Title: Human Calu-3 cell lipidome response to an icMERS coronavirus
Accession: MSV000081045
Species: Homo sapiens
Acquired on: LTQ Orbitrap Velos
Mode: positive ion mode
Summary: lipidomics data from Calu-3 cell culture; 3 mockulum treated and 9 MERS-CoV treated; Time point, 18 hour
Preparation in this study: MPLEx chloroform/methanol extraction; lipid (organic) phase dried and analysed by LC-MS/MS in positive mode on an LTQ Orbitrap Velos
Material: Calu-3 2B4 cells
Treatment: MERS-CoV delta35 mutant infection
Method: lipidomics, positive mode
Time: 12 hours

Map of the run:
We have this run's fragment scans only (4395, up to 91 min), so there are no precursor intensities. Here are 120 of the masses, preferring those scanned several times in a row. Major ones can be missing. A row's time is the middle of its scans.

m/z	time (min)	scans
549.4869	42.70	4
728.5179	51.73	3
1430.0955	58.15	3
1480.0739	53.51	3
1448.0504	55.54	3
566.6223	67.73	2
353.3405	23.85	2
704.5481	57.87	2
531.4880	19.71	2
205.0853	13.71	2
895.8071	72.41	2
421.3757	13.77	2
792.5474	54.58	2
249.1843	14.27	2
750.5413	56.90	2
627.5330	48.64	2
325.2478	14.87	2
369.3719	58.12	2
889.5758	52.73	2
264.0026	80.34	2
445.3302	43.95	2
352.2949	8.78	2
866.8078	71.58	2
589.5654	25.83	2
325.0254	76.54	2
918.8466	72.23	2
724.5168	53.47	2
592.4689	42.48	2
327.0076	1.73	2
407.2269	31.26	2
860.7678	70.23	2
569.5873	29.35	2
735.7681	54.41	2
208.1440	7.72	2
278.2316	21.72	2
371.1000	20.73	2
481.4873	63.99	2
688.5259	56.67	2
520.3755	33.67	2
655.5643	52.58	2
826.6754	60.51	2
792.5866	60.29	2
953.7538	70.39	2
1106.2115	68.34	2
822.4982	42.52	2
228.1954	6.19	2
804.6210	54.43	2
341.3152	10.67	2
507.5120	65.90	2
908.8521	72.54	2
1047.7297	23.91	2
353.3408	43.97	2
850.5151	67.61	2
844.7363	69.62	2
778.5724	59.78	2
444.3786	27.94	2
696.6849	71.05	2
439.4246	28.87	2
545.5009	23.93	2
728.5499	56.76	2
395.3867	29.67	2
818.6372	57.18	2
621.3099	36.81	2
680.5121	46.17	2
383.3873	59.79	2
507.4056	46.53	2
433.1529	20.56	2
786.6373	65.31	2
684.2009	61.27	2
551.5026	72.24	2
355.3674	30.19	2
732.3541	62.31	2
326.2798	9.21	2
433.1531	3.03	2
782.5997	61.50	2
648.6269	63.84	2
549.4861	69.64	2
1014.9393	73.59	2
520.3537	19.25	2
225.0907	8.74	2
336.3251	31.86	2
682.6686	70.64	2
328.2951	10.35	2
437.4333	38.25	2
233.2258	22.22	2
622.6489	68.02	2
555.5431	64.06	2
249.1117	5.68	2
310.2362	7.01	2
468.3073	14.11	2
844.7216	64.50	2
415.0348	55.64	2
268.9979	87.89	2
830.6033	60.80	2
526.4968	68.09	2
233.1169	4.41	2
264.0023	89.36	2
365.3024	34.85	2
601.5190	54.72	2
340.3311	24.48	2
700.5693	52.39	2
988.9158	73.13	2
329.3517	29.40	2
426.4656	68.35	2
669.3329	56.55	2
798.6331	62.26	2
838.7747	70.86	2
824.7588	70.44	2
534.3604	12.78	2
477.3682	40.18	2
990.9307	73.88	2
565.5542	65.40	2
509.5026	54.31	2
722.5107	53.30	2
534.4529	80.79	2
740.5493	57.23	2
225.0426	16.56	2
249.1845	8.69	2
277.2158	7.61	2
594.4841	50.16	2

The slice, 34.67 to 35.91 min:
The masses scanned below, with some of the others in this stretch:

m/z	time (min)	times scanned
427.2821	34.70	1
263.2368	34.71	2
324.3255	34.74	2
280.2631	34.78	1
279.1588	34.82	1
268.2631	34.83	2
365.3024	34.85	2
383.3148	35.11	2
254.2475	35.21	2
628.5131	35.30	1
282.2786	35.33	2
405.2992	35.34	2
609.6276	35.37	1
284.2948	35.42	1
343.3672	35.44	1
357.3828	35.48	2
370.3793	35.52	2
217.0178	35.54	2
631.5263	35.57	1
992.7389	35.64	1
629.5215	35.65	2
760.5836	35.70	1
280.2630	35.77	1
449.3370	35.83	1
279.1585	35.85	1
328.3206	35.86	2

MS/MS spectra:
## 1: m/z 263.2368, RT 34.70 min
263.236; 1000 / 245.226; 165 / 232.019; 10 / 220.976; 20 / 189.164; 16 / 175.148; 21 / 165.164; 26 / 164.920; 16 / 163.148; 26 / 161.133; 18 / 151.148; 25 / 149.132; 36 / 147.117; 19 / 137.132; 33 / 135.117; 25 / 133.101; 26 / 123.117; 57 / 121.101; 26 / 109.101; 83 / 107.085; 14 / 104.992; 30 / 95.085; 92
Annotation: The ion is C18H31O+. Estimated probability 1.00. Class: Fatty Acyls.
Peak assignments: 95.085 = C7H11+ loss of C11H20O; 107.085 = C8H11+ loss of C10H20O; 109.101 = C8H13+ loss of C10H18O; 121.101 = C9H13+ loss of C9H18O; 123.117 = C9H15+ loss of C9H16O; 133.101 = C10H13+ loss of C8H18O; 135.117 = C10H15+ loss of C8H16O; 137.132 = C10H17+ loss of C8H14O; 147.117 = C11H15+ loss of C7H16O; 149.132 = C11H17+ loss of C7H14O; 151.148 = C11H19+ loss of C7H12O; 161.133 = C12H17+ loss of C6H14O; 163.148 = C12H19+ loss of C6H12O; 165.164 = C12H21+ loss of C6H10O; 175.148 = C13H19+ loss of C5H12O; 189.164 = C14H21+ loss of C4H10O; 245.226 = C18H29+ loss of H2O; 263.236 = C18H31O+ precursor

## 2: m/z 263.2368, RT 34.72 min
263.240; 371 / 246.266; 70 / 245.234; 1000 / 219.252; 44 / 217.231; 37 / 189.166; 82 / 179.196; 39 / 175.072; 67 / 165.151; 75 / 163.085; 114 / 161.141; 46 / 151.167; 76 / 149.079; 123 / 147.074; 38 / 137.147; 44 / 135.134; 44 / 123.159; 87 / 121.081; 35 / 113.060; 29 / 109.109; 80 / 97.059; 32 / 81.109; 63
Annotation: The ion is C18H31O+. A better scan would help confirm this. Some main peaks are unassigned, so the spectrum may be mixed.

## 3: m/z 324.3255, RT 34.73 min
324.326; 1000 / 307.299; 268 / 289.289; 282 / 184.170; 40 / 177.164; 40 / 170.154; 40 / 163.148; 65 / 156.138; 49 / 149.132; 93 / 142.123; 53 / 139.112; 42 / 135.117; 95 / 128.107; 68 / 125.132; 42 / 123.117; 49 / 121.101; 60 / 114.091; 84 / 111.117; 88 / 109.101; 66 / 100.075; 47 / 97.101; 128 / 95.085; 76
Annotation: Ion C21H42NO+, likely [M+H]+ of C21H41NO; structure open. Estimated probability 0.94.
Peak assignments: 95.085 = C7H11+; 97.101 = C7H13+; 100.075 = C5H10NO+; 109.101 = C8H13+; 111.117 = C8H15+; 114.091 = C6H12NO+; 121.101 = C9H13+; 123.117 = C9H15+; 125.132 = C9H17+ loss of C12H25NO; 128.107 = C7H14NO+ loss of C14H28; 135.117 = C10H15+; 139.112 = C9H15O+ loss of C12H27N; 142.123 = C8H16NO+ loss of C13H26; 149.132 = C11H17+; 156.138 = C9H18NO+ loss of C12H24; 163.148 = C12H19+; 170.154 = C10H20NO+ loss of C11H22; 177.164 = C13H21+; 184.170 = C11H22NO+ loss of C10H20; 289.289 = C21H37+ loss of H2O + NH3; 307.299 = C21H39O+ loss of NH3; 324.326 = C21H42NO+ precursor

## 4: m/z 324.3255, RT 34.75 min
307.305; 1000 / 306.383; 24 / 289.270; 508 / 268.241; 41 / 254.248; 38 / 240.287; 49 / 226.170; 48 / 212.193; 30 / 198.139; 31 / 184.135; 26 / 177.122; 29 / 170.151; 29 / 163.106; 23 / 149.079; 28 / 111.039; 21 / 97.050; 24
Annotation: The ion is C21H42NO+. A better scan would help confirm this. Some main peaks are unassigned, so the spectrum may be mixed.

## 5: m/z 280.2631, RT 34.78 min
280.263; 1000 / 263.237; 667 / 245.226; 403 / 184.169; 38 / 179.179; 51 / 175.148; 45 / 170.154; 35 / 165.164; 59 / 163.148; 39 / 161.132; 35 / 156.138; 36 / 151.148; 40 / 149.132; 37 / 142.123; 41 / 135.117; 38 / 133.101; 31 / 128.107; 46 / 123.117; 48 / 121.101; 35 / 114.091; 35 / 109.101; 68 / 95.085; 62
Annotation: The ion is C18H34NO+. Estimated probability 1.00.
Peak assignments: 95.085 = C7H11+ loss of C11H23NO; 109.101 = C8H13+ loss of C10H21NO; 114.091 = C6H12NO+ loss of C12H22; 121.101 = C9H13+ loss of C9H21NO; 123.117 = C9H15+ loss of C9H19NO; 128.107 = C7H14NO+ loss of C11H20; 133.101 = C10H13+; 135.117 = C10H15+ loss of C8H19NO; 142.123 = C8H16NO+ loss of C10H18; 149.132 = C11H17+ loss of C7H17NO; 151.148 = C11H19+ loss of C7H15NO; 156.138 = C9H18NO+ loss of C9H16; 163.148 = C12H19+ loss of C6H15NO; 165.164 = C12H21+ loss of C6H13NO; 170.154 = C10H20NO+ loss of C8H14; 179.179 = C13H23+ loss of C5H11NO; 184.169 = C11H22NO+ loss of C7H12; 245.226 = C18H29+ loss of H2O + NH3; 263.237 = C18H31O+ loss of NH3; 280.263 = C18H34NO+ precursor

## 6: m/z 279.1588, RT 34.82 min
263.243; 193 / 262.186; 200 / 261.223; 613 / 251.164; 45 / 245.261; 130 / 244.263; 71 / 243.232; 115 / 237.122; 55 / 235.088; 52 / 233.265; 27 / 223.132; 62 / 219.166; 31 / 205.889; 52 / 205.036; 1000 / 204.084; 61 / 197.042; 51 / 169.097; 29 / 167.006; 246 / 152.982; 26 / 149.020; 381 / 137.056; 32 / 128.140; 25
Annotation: The ion is C16H23O4+. A better scan would help confirm this. Some main peaks are unassigned, so the spectrum may be mixed.

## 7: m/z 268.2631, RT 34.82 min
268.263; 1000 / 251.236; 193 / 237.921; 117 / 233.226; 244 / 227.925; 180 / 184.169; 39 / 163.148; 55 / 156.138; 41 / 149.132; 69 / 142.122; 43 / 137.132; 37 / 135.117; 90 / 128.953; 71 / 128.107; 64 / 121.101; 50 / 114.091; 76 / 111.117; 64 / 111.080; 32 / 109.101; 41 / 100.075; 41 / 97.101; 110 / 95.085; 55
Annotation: Likely the lipid FA 17:1 amide (C17H33NO, [M+H]+). Estimated probability 0.79.
Peak assignments: 95.085 = C7H11+ loss of C10H23NO; 97.101 = C7H13+ loss of C10H21NO; 100.075 = C5H10NO+ loss of C12H24; 109.101 = C8H13+ loss of C9H21NO; 111.080 = C7H11O+ loss of C10H23N; 111.117 = C8H15+ loss of C9H19NO; 114.091 = C6H12NO+ loss of C11H22; 121.101 = C9H13+; 128.107 = C7H14NO+ loss of C10H20; 135.117 = C10H15+; 137.132 = C10H17+ loss of C7H17NO; 142.122 = C8H16NO+ loss of C9H18; 156.138 = C9H18NO+ loss of C8H16; 184.169 = C11H22NO+ loss of C6H12; 233.226 = C17H29+ loss of H2O + NH3; 251.236 = C17H31O+ loss of NH3; 268.263 = C17H34NO+ precursor

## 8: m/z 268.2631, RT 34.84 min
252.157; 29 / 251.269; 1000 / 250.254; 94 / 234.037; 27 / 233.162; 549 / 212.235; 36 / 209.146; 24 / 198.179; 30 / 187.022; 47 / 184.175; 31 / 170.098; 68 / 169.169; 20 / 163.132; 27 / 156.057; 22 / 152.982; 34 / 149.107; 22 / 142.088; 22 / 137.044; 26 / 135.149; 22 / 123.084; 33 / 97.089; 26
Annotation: The ion is C17H34NO+. A better scan would help confirm this. Some main peaks are unassigned, so the spectrum may be mixed.

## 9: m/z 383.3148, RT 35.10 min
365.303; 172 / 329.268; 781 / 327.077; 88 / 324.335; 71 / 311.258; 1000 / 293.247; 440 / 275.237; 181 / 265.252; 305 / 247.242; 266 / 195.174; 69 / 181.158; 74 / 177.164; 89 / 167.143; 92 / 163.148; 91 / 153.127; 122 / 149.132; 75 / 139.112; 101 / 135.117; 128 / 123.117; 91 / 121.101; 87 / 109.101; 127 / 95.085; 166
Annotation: The ion is C23H43O4+. Estimated probability 0.98.
Peak assignments: 95.085 = C7H11+; 109.101 = C8H13+; 121.101 = C9H13+; 123.117 = C9H15+; 135.117 = C10H15+; 139.112 = C9H15O+; 149.132 = C11H17+; 153.127 = C10H17O+; 163.148 = C12H19+; 167.143 = C11H19O+; 177.164 = C13H21+; 181.158 = C12H21O+; 195.174 = C13H23O+ loss of C10H20O3; 247.242 = C18H31+ loss of C5H12O4; 265.252 = C18H33O+ loss of C5H10O3; 293.247 = C19H33O2+ loss of C4H10O2; 311.258 = C19H35O3+ loss of C4H8O; 329.268 = C19H37O4+ loss of C4H6; 365.303 = C23H41O3+ loss of H2O

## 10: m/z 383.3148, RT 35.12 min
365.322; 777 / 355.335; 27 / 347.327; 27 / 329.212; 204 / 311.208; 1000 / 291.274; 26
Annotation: The ion is C23H43O4+. A better scan would help confirm this. Some main peaks are unassigned, so the spectrum may be mixed.

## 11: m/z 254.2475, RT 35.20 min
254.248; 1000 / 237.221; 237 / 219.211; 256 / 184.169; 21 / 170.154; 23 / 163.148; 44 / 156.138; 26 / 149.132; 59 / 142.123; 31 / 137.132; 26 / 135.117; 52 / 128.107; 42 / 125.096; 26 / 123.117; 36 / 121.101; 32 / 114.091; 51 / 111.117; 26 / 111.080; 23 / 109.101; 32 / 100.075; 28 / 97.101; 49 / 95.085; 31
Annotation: Ion C16H32NO+, likely [M+H]+ of C16H31NO; structure open. Estimated probability 0.91.
Peak assignments: 95.085 = C7H11+ loss of C9H21NO; 97.101 = C7H13+ loss of C9H19NO; 100.075 = C5H10NO+ loss of C11H22; 109.101 = C8H13+ loss of C8H19NO; 111.080 = C7H11O+ loss of C9H21N; 111.117 = C8H15+ loss of C8H17NO; 114.091 = C6H12NO+ loss of C10H20; 121.101 = C9H13+; 123.117 = C9H15+ loss of C7H17NO; 125.096 = C8H13O+ loss of C8H19N; 128.107 = C7H14NO+ loss of C9H18; 135.117 = C10H15+; 137.132 = C10H17+ loss of C6H15NO; 142.123 = C8H16NO+ loss of C8H16; 156.138 = C9H18NO+ loss of C7H14; 170.154 = C10H20NO+ loss of C6H12; 184.169 = C11H22NO+ loss of C5H10; 219.211 = C16H27+ loss of H2O + NH3; 237.221 = C16H29O+ loss of NH3; 254.248 = C16H32NO+ precursor

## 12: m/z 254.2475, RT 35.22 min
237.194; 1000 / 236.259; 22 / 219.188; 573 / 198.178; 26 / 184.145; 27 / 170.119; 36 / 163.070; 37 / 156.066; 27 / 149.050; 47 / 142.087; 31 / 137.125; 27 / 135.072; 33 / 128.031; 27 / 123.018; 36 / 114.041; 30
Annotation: The ion is C16H32NO+. A better scan would help confirm this. Some main peaks are unassigned, so the spectrum may be mixed.

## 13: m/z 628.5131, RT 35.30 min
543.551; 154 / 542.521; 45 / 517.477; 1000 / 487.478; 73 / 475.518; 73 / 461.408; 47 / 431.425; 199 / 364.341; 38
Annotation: Reads as inorganic or metal-containing ion. A better scan would help confirm this. Estimated probability 0.78.

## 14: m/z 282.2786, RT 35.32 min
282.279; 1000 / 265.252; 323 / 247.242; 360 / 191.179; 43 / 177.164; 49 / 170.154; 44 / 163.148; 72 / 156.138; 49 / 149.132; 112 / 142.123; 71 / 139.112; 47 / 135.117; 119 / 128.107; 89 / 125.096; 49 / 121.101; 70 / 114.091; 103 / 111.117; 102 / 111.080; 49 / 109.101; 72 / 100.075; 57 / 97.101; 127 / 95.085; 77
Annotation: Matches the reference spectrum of FA 18:1 amide: C18H35NO, ion [M+H]+. The chain is known only by its carbons and double bonds.
Peak assignments: 95.085 = C7H11+ loss of C11H25NO; 97.101 = C7H13+ loss of C11H23NO; 100.075 = C5H10NO+ loss of C13H26; 109.101 = C8H13+ loss of C10H23NO; 111.080 = C7H11O+ loss of C11H25N; 111.117 = C8H15+ loss of C10H21NO; 114.091 = C6H12NO+ loss of C12H24; 121.101 = C9H13+; 125.096 = C8H13O+ loss of C10H23N; 128.107 = C7H14NO+ loss of C11H22; 135.117 = C10H15+; 139.112 = C9H15O+ loss of C9H21N; 142.123 = C8H16NO+ loss of C10H20; 149.132 = C11H17+; 156.138 = C9H18NO+ loss of C9H18; 170.154 = C10H20NO+ loss of C8H16; 247.242 = C18H31+ loss of H2O + NH3; 265.252 = C18H33O+ loss of NH3; 282.279 = C18H36NO+ precursor

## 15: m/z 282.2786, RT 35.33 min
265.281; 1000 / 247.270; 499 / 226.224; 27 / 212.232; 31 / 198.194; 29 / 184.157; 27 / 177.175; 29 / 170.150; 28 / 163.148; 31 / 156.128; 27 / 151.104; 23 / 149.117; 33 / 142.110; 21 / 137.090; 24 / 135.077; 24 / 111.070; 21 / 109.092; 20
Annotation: Tentative composition C18H36NO+. A better scan would help confirm this. Some main peaks are unassigned, so the spectrum may be mixed.

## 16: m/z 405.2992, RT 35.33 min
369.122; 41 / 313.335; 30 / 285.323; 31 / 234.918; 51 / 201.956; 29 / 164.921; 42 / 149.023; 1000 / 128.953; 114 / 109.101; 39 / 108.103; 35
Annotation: Tentative composition C25H41O4+. A better scan would help confirm this. Estimated probability 0.73.
Peak assignments: 149.023 = C8H5O3+

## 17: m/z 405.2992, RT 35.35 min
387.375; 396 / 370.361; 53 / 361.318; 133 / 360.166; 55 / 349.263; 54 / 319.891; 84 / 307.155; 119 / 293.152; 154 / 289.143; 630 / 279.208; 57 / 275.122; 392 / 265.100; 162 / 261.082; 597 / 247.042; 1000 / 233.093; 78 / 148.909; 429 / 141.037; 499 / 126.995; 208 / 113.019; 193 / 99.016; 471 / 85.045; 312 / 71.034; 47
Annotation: Tentative composition C25H41O4+. A better scan would help confirm this. Some main peaks are unassigned, so the spectrum may be mixed.

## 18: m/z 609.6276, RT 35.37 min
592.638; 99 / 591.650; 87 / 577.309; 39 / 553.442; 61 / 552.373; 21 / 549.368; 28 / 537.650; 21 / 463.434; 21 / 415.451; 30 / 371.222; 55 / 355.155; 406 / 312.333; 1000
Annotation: Reads as siloxane background ion. A better scan would help confirm this. Estimated probability 0.93.

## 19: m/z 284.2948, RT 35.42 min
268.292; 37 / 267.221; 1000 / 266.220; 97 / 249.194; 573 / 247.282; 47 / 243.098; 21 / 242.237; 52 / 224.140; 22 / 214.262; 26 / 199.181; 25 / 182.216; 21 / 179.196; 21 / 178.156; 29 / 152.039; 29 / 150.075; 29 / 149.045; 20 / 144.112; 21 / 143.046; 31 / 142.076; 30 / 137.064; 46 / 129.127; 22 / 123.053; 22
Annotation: Tentative composition C18H38NO+. A better scan would help confirm this.

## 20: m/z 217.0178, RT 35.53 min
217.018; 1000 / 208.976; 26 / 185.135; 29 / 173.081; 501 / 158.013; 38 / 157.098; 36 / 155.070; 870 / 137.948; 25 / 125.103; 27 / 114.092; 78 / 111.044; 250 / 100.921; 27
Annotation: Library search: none. No formula scored well. Low-mass fragments fit 111.044 C6H7O2+.

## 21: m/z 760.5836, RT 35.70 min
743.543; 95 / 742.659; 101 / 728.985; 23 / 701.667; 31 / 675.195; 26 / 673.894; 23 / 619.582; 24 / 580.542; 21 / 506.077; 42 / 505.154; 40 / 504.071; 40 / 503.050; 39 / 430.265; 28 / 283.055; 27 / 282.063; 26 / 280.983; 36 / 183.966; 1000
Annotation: Tentative composition C42H83NO8P+. A better scan would help confirm this.

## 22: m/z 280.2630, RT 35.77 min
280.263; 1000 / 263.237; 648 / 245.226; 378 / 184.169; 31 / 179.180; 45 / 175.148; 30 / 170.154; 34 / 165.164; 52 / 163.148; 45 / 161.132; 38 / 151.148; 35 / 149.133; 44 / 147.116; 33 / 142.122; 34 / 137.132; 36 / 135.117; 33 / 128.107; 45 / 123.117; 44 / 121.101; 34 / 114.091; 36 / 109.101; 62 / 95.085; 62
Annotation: The ion is C18H34NO+. Estimated probability 1.00.
Peak assignments: 95.085 = C7H11+ loss of C11H23NO; 109.101 = C8H13+ loss of C10H21NO; 114.091 = C6H12NO+ loss of C12H22; 121.101 = C9H13+ loss of C9H21NO; 123.117 = C9H15+ loss of C9H19NO; 128.107 = C7H14NO+ loss of C11H20; 135.117 = C10H15+ loss of C8H19NO; 137.132 = C10H17+ loss of C8H17NO; 142.122 = C8H16NO+ loss of C10H18; 147.116 = C11H15+; 149.133 = C11H17+ loss of C7H17NO; 151.148 = C11H19+ loss of C7H15NO; 163.148 = C12H19+ loss of C6H15NO; 165.164 = C12H21+ loss of C6H13NO; 170.154 = C10H20NO+ loss of C8H14; 179.180 = C13H23+ loss of C5H11NO; 184.169 = C11H22NO+ loss of C7H12; 245.226 = C18H29+ loss of H2O + NH3; 263.237 = C18H31O+ loss of NH3; 280.263 = C18H34NO+ precursor

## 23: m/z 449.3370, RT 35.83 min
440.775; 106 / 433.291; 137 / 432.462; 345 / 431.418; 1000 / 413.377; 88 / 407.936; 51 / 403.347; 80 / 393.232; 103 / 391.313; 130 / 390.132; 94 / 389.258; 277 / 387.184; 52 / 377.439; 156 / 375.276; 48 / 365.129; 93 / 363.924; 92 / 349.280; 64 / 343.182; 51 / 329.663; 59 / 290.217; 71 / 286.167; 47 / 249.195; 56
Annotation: Tentative composition C26H45N2O4+. A better scan would help confirm this.

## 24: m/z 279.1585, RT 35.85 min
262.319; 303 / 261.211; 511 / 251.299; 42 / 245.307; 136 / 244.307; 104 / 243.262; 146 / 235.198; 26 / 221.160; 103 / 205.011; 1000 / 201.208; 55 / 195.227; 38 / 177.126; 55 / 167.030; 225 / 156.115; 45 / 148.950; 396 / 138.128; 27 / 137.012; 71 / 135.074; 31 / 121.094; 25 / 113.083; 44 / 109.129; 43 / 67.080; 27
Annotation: Tentative composition C16H23O4+. Some main peaks are unassigned, so the spectrum may be mixed.

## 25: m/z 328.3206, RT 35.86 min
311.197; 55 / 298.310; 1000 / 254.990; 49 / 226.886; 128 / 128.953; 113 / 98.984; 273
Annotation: Tentative composition C20H42NO2+. Estimated probability 0.75.
Peak assignments: 298.310 = C19H40NO+ loss of CH2O

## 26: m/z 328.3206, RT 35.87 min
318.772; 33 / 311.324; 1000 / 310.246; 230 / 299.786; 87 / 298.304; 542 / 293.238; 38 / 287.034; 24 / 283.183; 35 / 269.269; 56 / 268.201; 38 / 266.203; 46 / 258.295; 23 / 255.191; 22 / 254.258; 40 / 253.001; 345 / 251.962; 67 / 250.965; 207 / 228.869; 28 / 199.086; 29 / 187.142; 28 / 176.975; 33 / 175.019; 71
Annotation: Tentative composition C20H42NO2+. Some main peaks are unassigned, so the spectrum may be mixed.

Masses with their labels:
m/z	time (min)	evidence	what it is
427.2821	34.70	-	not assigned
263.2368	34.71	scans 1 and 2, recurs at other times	C18H31O+ (perhaps background, or a peak's tail)
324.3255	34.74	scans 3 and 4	probably C21H41NO [M+H]+
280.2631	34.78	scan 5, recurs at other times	C18H34NO+ (perhaps background, or a peak's tail)
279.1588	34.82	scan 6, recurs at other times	probably C16H23O4+ (the spectrum may be mixed) (perhaps background, or a peak's tail)
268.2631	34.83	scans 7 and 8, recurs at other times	likely FA 17:1 amide, C17H33NO [M+H]+, usually a lab contaminant (perhaps background, or a peak's tail)
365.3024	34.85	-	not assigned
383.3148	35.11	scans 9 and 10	C23H43O4+
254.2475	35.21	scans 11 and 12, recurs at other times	probably C16H31NO [M+H]+ (perhaps background, or a peak's tail)
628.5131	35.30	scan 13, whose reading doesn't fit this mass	not assigned
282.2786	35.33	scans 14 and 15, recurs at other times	putatively FA 18:1 amide, C18H35NO [M+H]+, usually a lab contaminant (perhaps background, or a peak's tail)
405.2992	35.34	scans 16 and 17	tentatively C25H41O4+
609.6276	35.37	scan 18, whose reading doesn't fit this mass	not assigned
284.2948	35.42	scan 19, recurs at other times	tentatively C18H38NO+ (perhaps background, or a peak's tail)
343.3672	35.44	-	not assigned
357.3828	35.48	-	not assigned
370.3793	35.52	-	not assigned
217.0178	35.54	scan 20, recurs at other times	not assigned (perhaps background, or a peak's tail)
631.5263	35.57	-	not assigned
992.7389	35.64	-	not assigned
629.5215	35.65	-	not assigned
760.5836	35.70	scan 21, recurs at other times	tentatively C42H83NO8P+ (perhaps background, or a peak's tail)
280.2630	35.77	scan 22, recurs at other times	C18H34NO+ (perhaps background, or a peak's tail)
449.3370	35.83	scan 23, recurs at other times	tentatively C26H45N2O4+ (perhaps background, or a peak's tail)
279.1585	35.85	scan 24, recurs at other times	tentatively C16H23O4+ (the spectrum may be mixed) (perhaps background, or a peak's tail)
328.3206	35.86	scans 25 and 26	tentatively C20H42NO2+